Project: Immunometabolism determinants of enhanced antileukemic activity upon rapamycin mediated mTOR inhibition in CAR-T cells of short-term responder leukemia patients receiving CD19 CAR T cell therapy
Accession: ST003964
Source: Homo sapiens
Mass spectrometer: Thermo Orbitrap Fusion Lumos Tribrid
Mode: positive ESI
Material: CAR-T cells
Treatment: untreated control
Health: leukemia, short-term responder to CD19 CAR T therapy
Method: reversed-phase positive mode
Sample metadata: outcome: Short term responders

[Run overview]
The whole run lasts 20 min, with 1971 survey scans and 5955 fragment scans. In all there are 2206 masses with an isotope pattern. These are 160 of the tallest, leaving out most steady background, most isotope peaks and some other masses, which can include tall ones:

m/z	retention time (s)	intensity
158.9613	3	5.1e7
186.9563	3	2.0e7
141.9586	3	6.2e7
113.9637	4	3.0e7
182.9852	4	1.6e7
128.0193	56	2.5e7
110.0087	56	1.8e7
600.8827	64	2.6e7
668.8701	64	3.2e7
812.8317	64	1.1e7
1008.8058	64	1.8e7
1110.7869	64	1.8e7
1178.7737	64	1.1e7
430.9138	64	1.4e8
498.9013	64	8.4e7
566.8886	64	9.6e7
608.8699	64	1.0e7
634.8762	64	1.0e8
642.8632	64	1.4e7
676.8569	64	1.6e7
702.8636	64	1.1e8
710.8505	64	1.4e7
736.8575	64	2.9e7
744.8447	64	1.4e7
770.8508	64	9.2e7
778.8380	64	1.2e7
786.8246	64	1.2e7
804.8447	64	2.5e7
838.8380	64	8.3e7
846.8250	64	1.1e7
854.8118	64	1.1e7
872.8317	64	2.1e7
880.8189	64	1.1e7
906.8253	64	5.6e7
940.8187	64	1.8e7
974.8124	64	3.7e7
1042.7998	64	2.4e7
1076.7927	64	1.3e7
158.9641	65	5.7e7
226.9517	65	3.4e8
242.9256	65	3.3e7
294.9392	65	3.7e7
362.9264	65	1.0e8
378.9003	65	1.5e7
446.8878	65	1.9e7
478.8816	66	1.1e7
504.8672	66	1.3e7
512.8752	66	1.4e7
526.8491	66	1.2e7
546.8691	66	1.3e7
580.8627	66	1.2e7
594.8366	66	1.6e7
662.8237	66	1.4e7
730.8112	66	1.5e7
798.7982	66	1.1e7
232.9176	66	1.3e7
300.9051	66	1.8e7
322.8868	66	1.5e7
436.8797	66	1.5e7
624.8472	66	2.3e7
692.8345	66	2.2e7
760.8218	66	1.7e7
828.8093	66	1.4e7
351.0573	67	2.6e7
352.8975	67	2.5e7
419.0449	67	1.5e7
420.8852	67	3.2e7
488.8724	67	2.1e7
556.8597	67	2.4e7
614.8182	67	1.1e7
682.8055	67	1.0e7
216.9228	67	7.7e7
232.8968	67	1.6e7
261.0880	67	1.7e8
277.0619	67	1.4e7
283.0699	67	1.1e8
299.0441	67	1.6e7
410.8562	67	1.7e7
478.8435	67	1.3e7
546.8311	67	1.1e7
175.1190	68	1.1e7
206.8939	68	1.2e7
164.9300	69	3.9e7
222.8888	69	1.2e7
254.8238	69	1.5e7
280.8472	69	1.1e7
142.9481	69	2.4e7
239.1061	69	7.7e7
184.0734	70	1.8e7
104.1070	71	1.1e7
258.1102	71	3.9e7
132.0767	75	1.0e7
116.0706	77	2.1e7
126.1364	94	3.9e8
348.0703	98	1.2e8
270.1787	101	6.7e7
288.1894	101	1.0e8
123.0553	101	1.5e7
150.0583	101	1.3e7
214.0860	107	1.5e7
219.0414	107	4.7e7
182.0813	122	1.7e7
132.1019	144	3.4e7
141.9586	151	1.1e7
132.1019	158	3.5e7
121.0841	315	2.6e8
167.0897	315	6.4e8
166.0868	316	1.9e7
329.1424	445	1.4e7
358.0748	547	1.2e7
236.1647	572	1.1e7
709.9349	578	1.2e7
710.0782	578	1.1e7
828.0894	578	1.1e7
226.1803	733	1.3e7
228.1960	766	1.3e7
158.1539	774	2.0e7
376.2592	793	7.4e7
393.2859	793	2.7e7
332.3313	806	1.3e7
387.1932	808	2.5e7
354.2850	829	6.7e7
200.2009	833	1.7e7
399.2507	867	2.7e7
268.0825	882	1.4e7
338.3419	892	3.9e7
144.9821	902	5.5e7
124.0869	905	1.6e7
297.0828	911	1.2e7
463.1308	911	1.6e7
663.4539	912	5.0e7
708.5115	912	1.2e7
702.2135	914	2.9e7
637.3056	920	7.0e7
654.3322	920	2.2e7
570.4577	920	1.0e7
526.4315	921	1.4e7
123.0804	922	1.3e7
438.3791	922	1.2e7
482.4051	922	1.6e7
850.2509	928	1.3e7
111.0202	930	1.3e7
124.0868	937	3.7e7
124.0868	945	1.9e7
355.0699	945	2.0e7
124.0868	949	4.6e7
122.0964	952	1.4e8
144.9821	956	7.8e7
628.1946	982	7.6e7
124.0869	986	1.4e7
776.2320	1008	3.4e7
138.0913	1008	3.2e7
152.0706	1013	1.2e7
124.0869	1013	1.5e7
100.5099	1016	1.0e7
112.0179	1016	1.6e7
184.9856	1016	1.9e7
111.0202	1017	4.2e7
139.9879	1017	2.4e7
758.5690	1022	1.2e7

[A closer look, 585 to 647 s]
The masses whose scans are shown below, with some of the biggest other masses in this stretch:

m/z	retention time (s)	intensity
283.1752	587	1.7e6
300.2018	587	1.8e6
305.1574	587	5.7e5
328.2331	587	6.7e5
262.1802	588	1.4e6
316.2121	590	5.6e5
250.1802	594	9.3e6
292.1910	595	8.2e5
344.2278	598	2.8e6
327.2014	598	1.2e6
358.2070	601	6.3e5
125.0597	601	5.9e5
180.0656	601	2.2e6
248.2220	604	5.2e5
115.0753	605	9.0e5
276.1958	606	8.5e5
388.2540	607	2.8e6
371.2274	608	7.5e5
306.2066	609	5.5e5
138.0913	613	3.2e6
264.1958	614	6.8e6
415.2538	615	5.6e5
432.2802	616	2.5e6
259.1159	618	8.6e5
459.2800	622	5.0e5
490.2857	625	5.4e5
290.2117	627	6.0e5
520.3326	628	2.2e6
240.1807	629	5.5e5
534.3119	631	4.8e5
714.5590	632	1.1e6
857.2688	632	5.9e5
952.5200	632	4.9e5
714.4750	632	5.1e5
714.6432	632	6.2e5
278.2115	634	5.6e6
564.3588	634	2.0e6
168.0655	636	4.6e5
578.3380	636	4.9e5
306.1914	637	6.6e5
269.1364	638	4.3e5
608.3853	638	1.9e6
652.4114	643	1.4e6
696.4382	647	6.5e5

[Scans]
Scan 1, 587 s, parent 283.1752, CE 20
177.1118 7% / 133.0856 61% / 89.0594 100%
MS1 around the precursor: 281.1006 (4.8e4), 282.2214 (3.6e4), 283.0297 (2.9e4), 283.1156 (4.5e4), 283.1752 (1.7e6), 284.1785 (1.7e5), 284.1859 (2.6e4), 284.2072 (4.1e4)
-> Neutral formula C12H26O7 ([M+H]+); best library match Hexaethylene glycol, SMILES OCCOCCOCCOCCOCCOCCO. (Organic oxygen compounds > Organooxygen compounds).
Fragment ions: 89.0594 C4H9O2+; 133.0856 C6H13O3+; 177.1118 C8H17O4+

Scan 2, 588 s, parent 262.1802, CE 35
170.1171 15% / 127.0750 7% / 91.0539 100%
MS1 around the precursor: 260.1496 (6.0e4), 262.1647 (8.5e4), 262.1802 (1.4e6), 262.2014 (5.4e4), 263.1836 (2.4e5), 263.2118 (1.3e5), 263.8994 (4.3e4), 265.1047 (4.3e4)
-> The ion is C16H24NO2+.
Fragment ions: 91.0539 C7H7+; 127.0750 C7H11O2+; 170.1171 C9H16NO2+

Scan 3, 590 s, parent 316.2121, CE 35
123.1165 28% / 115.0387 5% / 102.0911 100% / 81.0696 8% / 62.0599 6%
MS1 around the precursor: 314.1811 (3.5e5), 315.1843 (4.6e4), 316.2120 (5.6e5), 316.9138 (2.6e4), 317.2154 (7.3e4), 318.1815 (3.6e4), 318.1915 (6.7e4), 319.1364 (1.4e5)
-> Likely formula C16H29NO5 ([M+H]+, ion C16H30NO5+). Class: Fatty Acyls.
Fragment ions: 62.0599 C2H8NO+; 81.0696 C6H9+; 102.0911 C5H12NO+; 115.0387 C5H7O3+; 123.1165 C9H15+
Chance of each structure for C16H29NO5 [M+H]+: COC(=O)CCC(=O)OCCN1C(C)(C)CC(O)CC1(C)C: 11%; CC1(C)CC(OC(=O)CCCC(=O)O)CC(C)(C)N1CCO (in silico): 3%; COC(=O)CCC(=O)OC1CC(C)(C)N(CCO)C(C)(C)C1 (in silico): 3%; something else: 83%

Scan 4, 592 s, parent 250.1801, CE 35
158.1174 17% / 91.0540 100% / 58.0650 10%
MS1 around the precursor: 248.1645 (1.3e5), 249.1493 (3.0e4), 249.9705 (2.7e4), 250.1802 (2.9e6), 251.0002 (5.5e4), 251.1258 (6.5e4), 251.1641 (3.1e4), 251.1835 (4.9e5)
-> Likely formula C15H24NO2 ([M]+, ion C15H24NO2+). Class: Benzene and substituted derivatives.
Fragment ions: 58.0650 C3H8N+; 91.0540 C7H7+; 158.1174 C8H16NO2+
Chance of each structure for C15H24NO2 [M]+: C[N+](C)(CCCCCC(=O)O)Cc1ccccc1 (in silico): 23%; something else: 77%

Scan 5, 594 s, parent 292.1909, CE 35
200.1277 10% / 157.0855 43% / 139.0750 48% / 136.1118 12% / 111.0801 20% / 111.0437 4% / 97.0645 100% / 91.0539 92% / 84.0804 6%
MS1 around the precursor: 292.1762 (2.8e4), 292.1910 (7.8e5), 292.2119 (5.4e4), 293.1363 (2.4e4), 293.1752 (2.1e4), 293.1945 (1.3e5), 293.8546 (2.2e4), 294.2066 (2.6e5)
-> Tentative composition C17H26NO3+. Class: Benzene and substituted derivatives.
Fragment ions: 84.0804 C5H10N+; 91.0539 C7H7+; 97.0645 C6H9O+; 111.0437 C6H7O2+; 111.0801 C7H11O+; 136.1118 C9H14N+; 139.0750 C8H11O2+; 157.0855 C8H13O3+; 200.1277 C10H18NO3+

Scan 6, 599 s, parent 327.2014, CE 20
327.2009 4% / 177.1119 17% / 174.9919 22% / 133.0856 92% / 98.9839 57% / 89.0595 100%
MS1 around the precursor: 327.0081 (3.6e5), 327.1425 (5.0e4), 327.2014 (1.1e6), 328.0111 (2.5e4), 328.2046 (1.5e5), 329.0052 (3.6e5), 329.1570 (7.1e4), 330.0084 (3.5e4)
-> heptaethylene glycol, OCCOCCOCCOCCOCCOCCOCCO; C14H30O8, [M+H]+. No standard was run. Class: Organooxygen compounds.
Fragment ions: 89.0595 C4H9O2+; 133.0856 C6H13O3+; 177.1119 C8H17O4+; 327.2009 C14H31O8+ precursor
Chance of each structure for C14H30O8 [M+H]+: heptaethylene glycol, OCCOCCOCCOCCOCCOCCOCCO: 95%; something else: 5%

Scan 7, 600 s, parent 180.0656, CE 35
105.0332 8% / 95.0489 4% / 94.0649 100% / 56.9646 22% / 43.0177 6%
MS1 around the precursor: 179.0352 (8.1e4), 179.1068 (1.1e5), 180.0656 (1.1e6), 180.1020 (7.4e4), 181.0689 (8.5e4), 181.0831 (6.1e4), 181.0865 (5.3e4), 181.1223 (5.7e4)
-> Level 3: C9H9NO3 | [M+H]+ | 4-Acetamidobenzoic acid or isomer | c1cc(NC(C)=O)ccc1C(=O)O.
Fragment ions: 43.0177 C2H3O+; 94.0649 C6H8N+

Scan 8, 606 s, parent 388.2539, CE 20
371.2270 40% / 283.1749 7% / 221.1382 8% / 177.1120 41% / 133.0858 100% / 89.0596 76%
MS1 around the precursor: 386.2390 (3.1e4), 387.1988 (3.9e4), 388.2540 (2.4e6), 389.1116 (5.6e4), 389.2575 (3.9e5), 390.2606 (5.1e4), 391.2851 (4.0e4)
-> Octaethylene glycol, OCCOCCOCCOCCOCCOCCOCCOCCO; C16H34O9, [M+NH4]+. No standard was run. Class: Organooxygen compounds.
Fragment ions: 89.0596 C4H9O2+; 133.0858 C6H13O3+; 177.1120 C8H17O4+; 283.1749 C12H27O7+; 371.2270 C16H35O9+
Chance of each structure for C16H34O9 [M+NH4]+: Octaethylene glycol, OCCOCCOCCOCCOCCOCCOCCOCCO: 91%; something else: 9%

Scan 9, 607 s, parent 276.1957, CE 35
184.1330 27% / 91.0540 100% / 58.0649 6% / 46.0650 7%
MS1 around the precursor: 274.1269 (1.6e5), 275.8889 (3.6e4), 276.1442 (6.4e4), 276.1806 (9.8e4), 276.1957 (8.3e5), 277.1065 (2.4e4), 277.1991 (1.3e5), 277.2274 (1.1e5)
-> The ion is C17H26NO2+. Class: Benzene and substituted derivatives.
Fragment ions: 46.0650 C2H8N+; 58.0649 C3H8N+; 91.0540 C7H7+; 184.1330 C10H18NO2+

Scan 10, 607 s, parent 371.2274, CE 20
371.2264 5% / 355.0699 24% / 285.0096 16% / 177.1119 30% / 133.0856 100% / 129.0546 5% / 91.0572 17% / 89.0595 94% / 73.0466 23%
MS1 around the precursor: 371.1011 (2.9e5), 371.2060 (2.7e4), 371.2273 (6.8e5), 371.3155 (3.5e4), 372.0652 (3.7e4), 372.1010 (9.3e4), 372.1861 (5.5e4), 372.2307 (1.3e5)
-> Elutes with scan 8, and together they fit one molecule, C16H34O9, as [M+NH4]+ there and [M+H]+ here. Likely Octaethylene glycol, OCCOCCOCCOCCOCCOCCOCCOCCO (C16H34O9, [M+H]+). Class: Organooxygen compounds.
Fragment ions: 89.0595 C4H9O2+; 129.0546 C6H9O3+; 133.0856 C6H13O3+; 177.1119 C8H17O4+; 371.2264 C16H35O9+ precursor
Chance of each structure for C16H34O9 [M+H]+: Octaethylene glycol, OCCOCCOCCOCCOCCOCCOCCOCCO: 88%; something else: 12%

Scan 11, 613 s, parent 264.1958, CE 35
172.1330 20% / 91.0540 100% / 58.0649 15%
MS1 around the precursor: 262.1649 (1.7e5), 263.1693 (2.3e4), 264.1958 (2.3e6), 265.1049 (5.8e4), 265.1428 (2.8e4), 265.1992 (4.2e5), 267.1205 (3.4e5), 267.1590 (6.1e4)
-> Likely formula C16H26NO2 ([M]+, ion C16H26NO2+).
Fragment ions: 58.0649 C3H8N+; 91.0540 C7H7+; 172.1330 C9H18NO2+
Chance of each structure for C16H26NO2 [M]+: C[N+](C)(CCCCCCC(=O)O)Cc1ccccc1 (in silico): 18%; something else: 82%

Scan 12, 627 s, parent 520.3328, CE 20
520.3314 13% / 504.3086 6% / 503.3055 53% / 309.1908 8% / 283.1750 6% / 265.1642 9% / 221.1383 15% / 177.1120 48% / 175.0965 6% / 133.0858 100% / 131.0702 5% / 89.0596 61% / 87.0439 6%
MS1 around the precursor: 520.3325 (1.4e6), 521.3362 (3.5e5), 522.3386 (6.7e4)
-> Level 3: C22H46O12 | [M+NH4]+ | undecaethylene glycol or isomer | OCCOCCOCCOCCOCCOCCOCCOCCOCCOCCOCCO. Belongs to Organic oxygen compounds / Organooxygen compounds.
Fragment ions: 87.0439 C4H7O2+; 89.0596 C4H9O2+; 131.0702 C6H11O3+; 133.0858 C6H13O3+; 175.0965 C8H15O4+; 177.1120 C8H17O4+; 221.1383 C10H21O5+; 503.3055 C22H47O12+; 520.3314 C22H50NO12+ precursor

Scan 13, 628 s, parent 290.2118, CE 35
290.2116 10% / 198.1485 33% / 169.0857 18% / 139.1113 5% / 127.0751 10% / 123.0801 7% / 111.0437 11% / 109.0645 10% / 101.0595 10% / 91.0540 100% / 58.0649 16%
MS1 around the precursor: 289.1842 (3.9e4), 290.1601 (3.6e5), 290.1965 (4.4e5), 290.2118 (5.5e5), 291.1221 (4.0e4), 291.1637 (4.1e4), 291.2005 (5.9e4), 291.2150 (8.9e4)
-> Likely formula C18H28NO2 ([M]+, ion C18H28NO2+). The spectrum may be mixed.
Fragment ions: 58.0649 C3H8N+; 91.0540 C7H7+; 101.0595 C5H9O2+; 109.0645 C7H9O+; 111.0437 C6H7O2+; 123.0801 C8H11O+; 127.0751 C7H11O2+; 139.1113 C9H15O+; 198.1485 C11H20NO2+; 290.2116 C18H28NO2+ precursor

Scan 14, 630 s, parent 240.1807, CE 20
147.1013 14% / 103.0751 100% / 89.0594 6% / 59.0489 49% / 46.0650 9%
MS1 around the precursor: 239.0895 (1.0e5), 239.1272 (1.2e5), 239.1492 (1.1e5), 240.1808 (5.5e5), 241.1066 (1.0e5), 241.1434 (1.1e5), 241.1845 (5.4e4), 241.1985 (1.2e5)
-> Tetraglyme, COCCOCCOCCOCCOC; C10H22O5, [M+NH4]+. No standard was run.
Fragment ions: 59.0489 C3H7O+; 89.0594 C4H9O2+; 103.0751 C5H11O2+; 147.1013 C7H15O3+
Chance of each structure for C10H22O5 [M+NH4]+: Tetraglyme, COCCOCCOCCOCCOC: 97%; something else: 3%

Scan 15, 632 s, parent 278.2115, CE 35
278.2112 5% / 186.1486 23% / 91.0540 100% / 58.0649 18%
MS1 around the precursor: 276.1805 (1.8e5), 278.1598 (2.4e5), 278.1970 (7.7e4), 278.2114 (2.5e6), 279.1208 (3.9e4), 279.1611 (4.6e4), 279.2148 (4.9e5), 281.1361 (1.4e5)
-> Likely formula C17H28NO2 ([M]+, ion C17H28NO2+).
Fragment ions: 58.0649 C3H8N+; 91.0540 C7H7+; 186.1486 C10H20NO2+; 278.2112 C17H28NO2+ precursor
Chance of each structure for C17H28NO2 [M]+: C[N+](C)(CCCCCCCC(=O)O)Cc1ccccc1 (in silico): 12%; CCOC(=O)CCCCC[N+](C)(C)Cc1ccccc1 (in silico): 6%; something else: 82%

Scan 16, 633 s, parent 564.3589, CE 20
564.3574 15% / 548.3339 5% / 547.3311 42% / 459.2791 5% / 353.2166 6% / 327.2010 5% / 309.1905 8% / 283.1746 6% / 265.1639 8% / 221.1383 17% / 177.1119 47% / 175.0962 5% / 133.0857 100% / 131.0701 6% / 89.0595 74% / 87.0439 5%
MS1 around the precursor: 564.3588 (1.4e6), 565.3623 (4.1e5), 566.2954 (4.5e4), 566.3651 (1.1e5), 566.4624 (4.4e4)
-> C24H50O13, [M+NH4]+: dodecaethylene glycol or an isomer (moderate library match). OCCOCCOCCOCCOCCOCCOCCOCCOCCOCCOCCOCCO. Class: Organooxygen compounds.
Fragment ions: 87.0439 C4H7O2+; 89.0595 C4H9O2+; 131.0701 C6H11O3+; 133.0857 C6H13O3+; 175.0962 C8H15O4+; 177.1119 C8H17O4+; 221.1383 C10H21O5+; 265.1639 C12H25O6+; 309.1905 C14H29O7+; 547.3311 C24H51O13+; 564.3574 C24H54NO13+ precursor

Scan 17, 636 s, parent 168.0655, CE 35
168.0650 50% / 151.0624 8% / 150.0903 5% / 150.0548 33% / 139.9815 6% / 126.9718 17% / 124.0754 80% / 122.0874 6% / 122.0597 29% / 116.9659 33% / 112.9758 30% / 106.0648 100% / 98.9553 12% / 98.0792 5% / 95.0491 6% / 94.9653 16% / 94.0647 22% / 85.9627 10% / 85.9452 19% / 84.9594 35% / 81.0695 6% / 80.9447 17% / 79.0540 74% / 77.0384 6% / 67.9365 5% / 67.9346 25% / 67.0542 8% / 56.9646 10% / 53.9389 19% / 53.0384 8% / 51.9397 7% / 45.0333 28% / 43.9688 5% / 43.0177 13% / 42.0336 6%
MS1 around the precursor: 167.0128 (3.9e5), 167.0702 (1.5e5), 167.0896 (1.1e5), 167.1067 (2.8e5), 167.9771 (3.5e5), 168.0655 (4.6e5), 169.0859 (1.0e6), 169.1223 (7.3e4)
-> The ion is C8H10NO3+.
Fragment ions: 42.0336 C2H4N+; 43.0177 C2H3O+; 45.0333 C2H5O+; 53.0384 C4H5+; 67.0542 C5H7+; 77.0384 C6H5+; 79.0540 C6H7+; 81.0695 C6H9+; 94.0647 C6H8N+; 95.0491 C6H7O+; 106.0648 C7H8N+; 122.0597 C7H8NO+; 124.0754 C7H10NO+; 150.0548 C8H8NO2+; 168.0650 C8H10NO3+ precursor

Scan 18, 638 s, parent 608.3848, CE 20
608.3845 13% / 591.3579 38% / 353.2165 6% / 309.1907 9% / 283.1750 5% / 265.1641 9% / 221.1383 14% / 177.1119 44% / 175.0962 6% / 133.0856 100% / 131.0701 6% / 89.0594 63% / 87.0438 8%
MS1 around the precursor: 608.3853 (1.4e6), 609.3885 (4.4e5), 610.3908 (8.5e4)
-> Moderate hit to HO-PEG13-OH, OCCOCCOCCOCCOCCOCCOCCOCCOCCOCCOCCOCCOCCO; C26H54O14 as [M+NH4]+. The formula is firmer than the structure.
Fragment ions: 87.0438 C4H7O2+; 89.0594 C4H9O2+; 133.0856 C6H13O3+; 177.1119 C8H17O4+; 221.1383 C10H21O5+; 265.1641 C12H25O6+; 309.1907 C14H29O7+; 608.3845 C26H58NO14+ precursor

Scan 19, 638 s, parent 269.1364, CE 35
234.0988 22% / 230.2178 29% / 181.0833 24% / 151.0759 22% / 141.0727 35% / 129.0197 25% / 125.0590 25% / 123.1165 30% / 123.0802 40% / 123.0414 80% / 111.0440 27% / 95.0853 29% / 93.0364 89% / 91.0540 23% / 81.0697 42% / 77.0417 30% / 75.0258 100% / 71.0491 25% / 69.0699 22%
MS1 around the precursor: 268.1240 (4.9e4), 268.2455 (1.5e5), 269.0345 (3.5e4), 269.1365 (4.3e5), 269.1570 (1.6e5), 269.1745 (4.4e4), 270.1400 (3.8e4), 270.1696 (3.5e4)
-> Precursor loses H2O + NH3 to 234.0988. By mass alone: 125.0590 C7H9O2+, 123.1165 C9H15+, 123.0802 C8H11O+, 111.0440 C6H7O2+, 95.0853 C7H11+, 91.0540 C7H7+, 81.0697 C6H9+, 71.0491 C4H7O+, 69.0699 C5H9+. Possible markers: 91.0540 (benzyl or tropylium).

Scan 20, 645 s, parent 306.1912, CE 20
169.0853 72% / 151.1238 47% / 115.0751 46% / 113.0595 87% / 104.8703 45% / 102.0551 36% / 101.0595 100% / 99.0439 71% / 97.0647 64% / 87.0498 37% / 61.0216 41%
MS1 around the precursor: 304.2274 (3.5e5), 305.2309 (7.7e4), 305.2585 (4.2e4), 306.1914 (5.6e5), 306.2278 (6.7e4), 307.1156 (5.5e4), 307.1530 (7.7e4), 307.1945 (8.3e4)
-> Tentative composition C14H28NO6+. Another ion of the same compound would help confirm this.
Fragment ions: 97.0647 C6H9O+; 99.0439 C5H7O2+; 101.0595 C5H9O2+; 113.0595 C6H9O2+; 115.0751 C6H11O2+

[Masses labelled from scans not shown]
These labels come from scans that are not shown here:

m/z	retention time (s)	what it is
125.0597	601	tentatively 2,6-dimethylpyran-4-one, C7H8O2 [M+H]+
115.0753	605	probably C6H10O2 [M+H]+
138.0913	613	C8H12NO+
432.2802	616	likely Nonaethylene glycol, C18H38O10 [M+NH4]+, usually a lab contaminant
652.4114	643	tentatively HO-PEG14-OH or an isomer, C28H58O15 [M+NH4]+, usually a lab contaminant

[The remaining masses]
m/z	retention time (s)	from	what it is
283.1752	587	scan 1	putatively Hexaethylene glycol, C12H26O7 [M+H]+, usually a lab contaminant
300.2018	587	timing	probably [M+NH4]+ of the molecule that gives 283.1752 (putatively Hexaethylene glycol), usually a lab contaminant
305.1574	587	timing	probably [M+Na]+ of the molecule that gives 283.1752 (putatively Hexaethylene glycol), usually a lab contaminant
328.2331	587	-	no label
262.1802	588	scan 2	C16H24NO2+
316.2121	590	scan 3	probably C16H29NO5 [M+H]+
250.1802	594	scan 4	probably C15H24NO2 [M]+
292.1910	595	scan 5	tentatively C17H26NO3+
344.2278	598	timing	probably [M+NH4]+ of the molecule that gives 327.2014 (heptaethylene glycol), usually a lab contaminant
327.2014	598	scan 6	heptaethylene glycol, C14H30O8 [M+H]+, usually a lab contaminant
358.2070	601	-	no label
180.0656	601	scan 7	tentatively 4-Acetamidobenzoic acid or an isomer, C9H9NO3 [M+H]+
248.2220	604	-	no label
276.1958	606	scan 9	C17H26NO2+
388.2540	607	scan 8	Octaethylene glycol, C16H34O9 [M+NH4]+, usually a lab contaminant
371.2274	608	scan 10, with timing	probably [M+H]+ of the molecule that gives 388.2540 (Octaethylene glycol), usually a lab contaminant
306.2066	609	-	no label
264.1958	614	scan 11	probably C16H26NO2 [M]+
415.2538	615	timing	probably [M+H]+ of the molecule that gives 432.2802 (likely Nonaethylene glycol), usually a lab contaminant
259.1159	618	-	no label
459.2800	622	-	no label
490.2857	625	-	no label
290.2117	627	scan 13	probably C18H28NO2 [M]+ (the spectrum may be mixed)
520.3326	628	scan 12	tentatively undecaethylene glycol or an isomer, C22H46O12 [M+NH4]+, usually a lab contaminant
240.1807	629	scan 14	Tetraglyme, C10H22O5 [M+NH4]+, usually a lab contaminant
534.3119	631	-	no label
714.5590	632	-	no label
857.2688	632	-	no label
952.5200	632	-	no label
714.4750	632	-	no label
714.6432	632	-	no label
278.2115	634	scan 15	probably C17H28NO2 [M]+
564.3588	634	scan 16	tentatively dodecaethylene glycol or an isomer, C24H50O13 [M+NH4]+, usually a lab contaminant
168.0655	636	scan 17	C8H10NO3+
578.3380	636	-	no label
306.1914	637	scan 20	tentatively C14H28NO6+
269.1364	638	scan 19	no label
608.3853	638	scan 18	tentatively HO-PEG13-OH or an isomer, C26H54O14 [M+NH4]+, usually a lab contaminant
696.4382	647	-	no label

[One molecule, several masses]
- At 587 s, 3 masses probably come from one molecule, putatively Hexaethylene glycol (C12H26O7), usually a lab contaminant: 283.1752 [M+H]+, 305.1574 [M+Na]+ and 300.2018 [M+NH4]+.
- At 598 s, 2 masses probably come from one molecule, heptaethylene glycol (C14H30O8), usually a lab contaminant: 327.2014 [M+H]+ and 344.2278 [M+NH4]+.
- At 607 s, 2 masses probably come from one molecule, Octaethylene glycol (C16H34O9), usually a lab contaminant: 388.2540 [M+NH4]+ and 371.2274 [M+H]+.
- At 616 s, 2 masses probably come from one molecule, likely Nonaethylene glycol (C18H38O10), usually a lab contaminant: 432.2802 [M+NH4]+ and 415.2538 [M+H]+.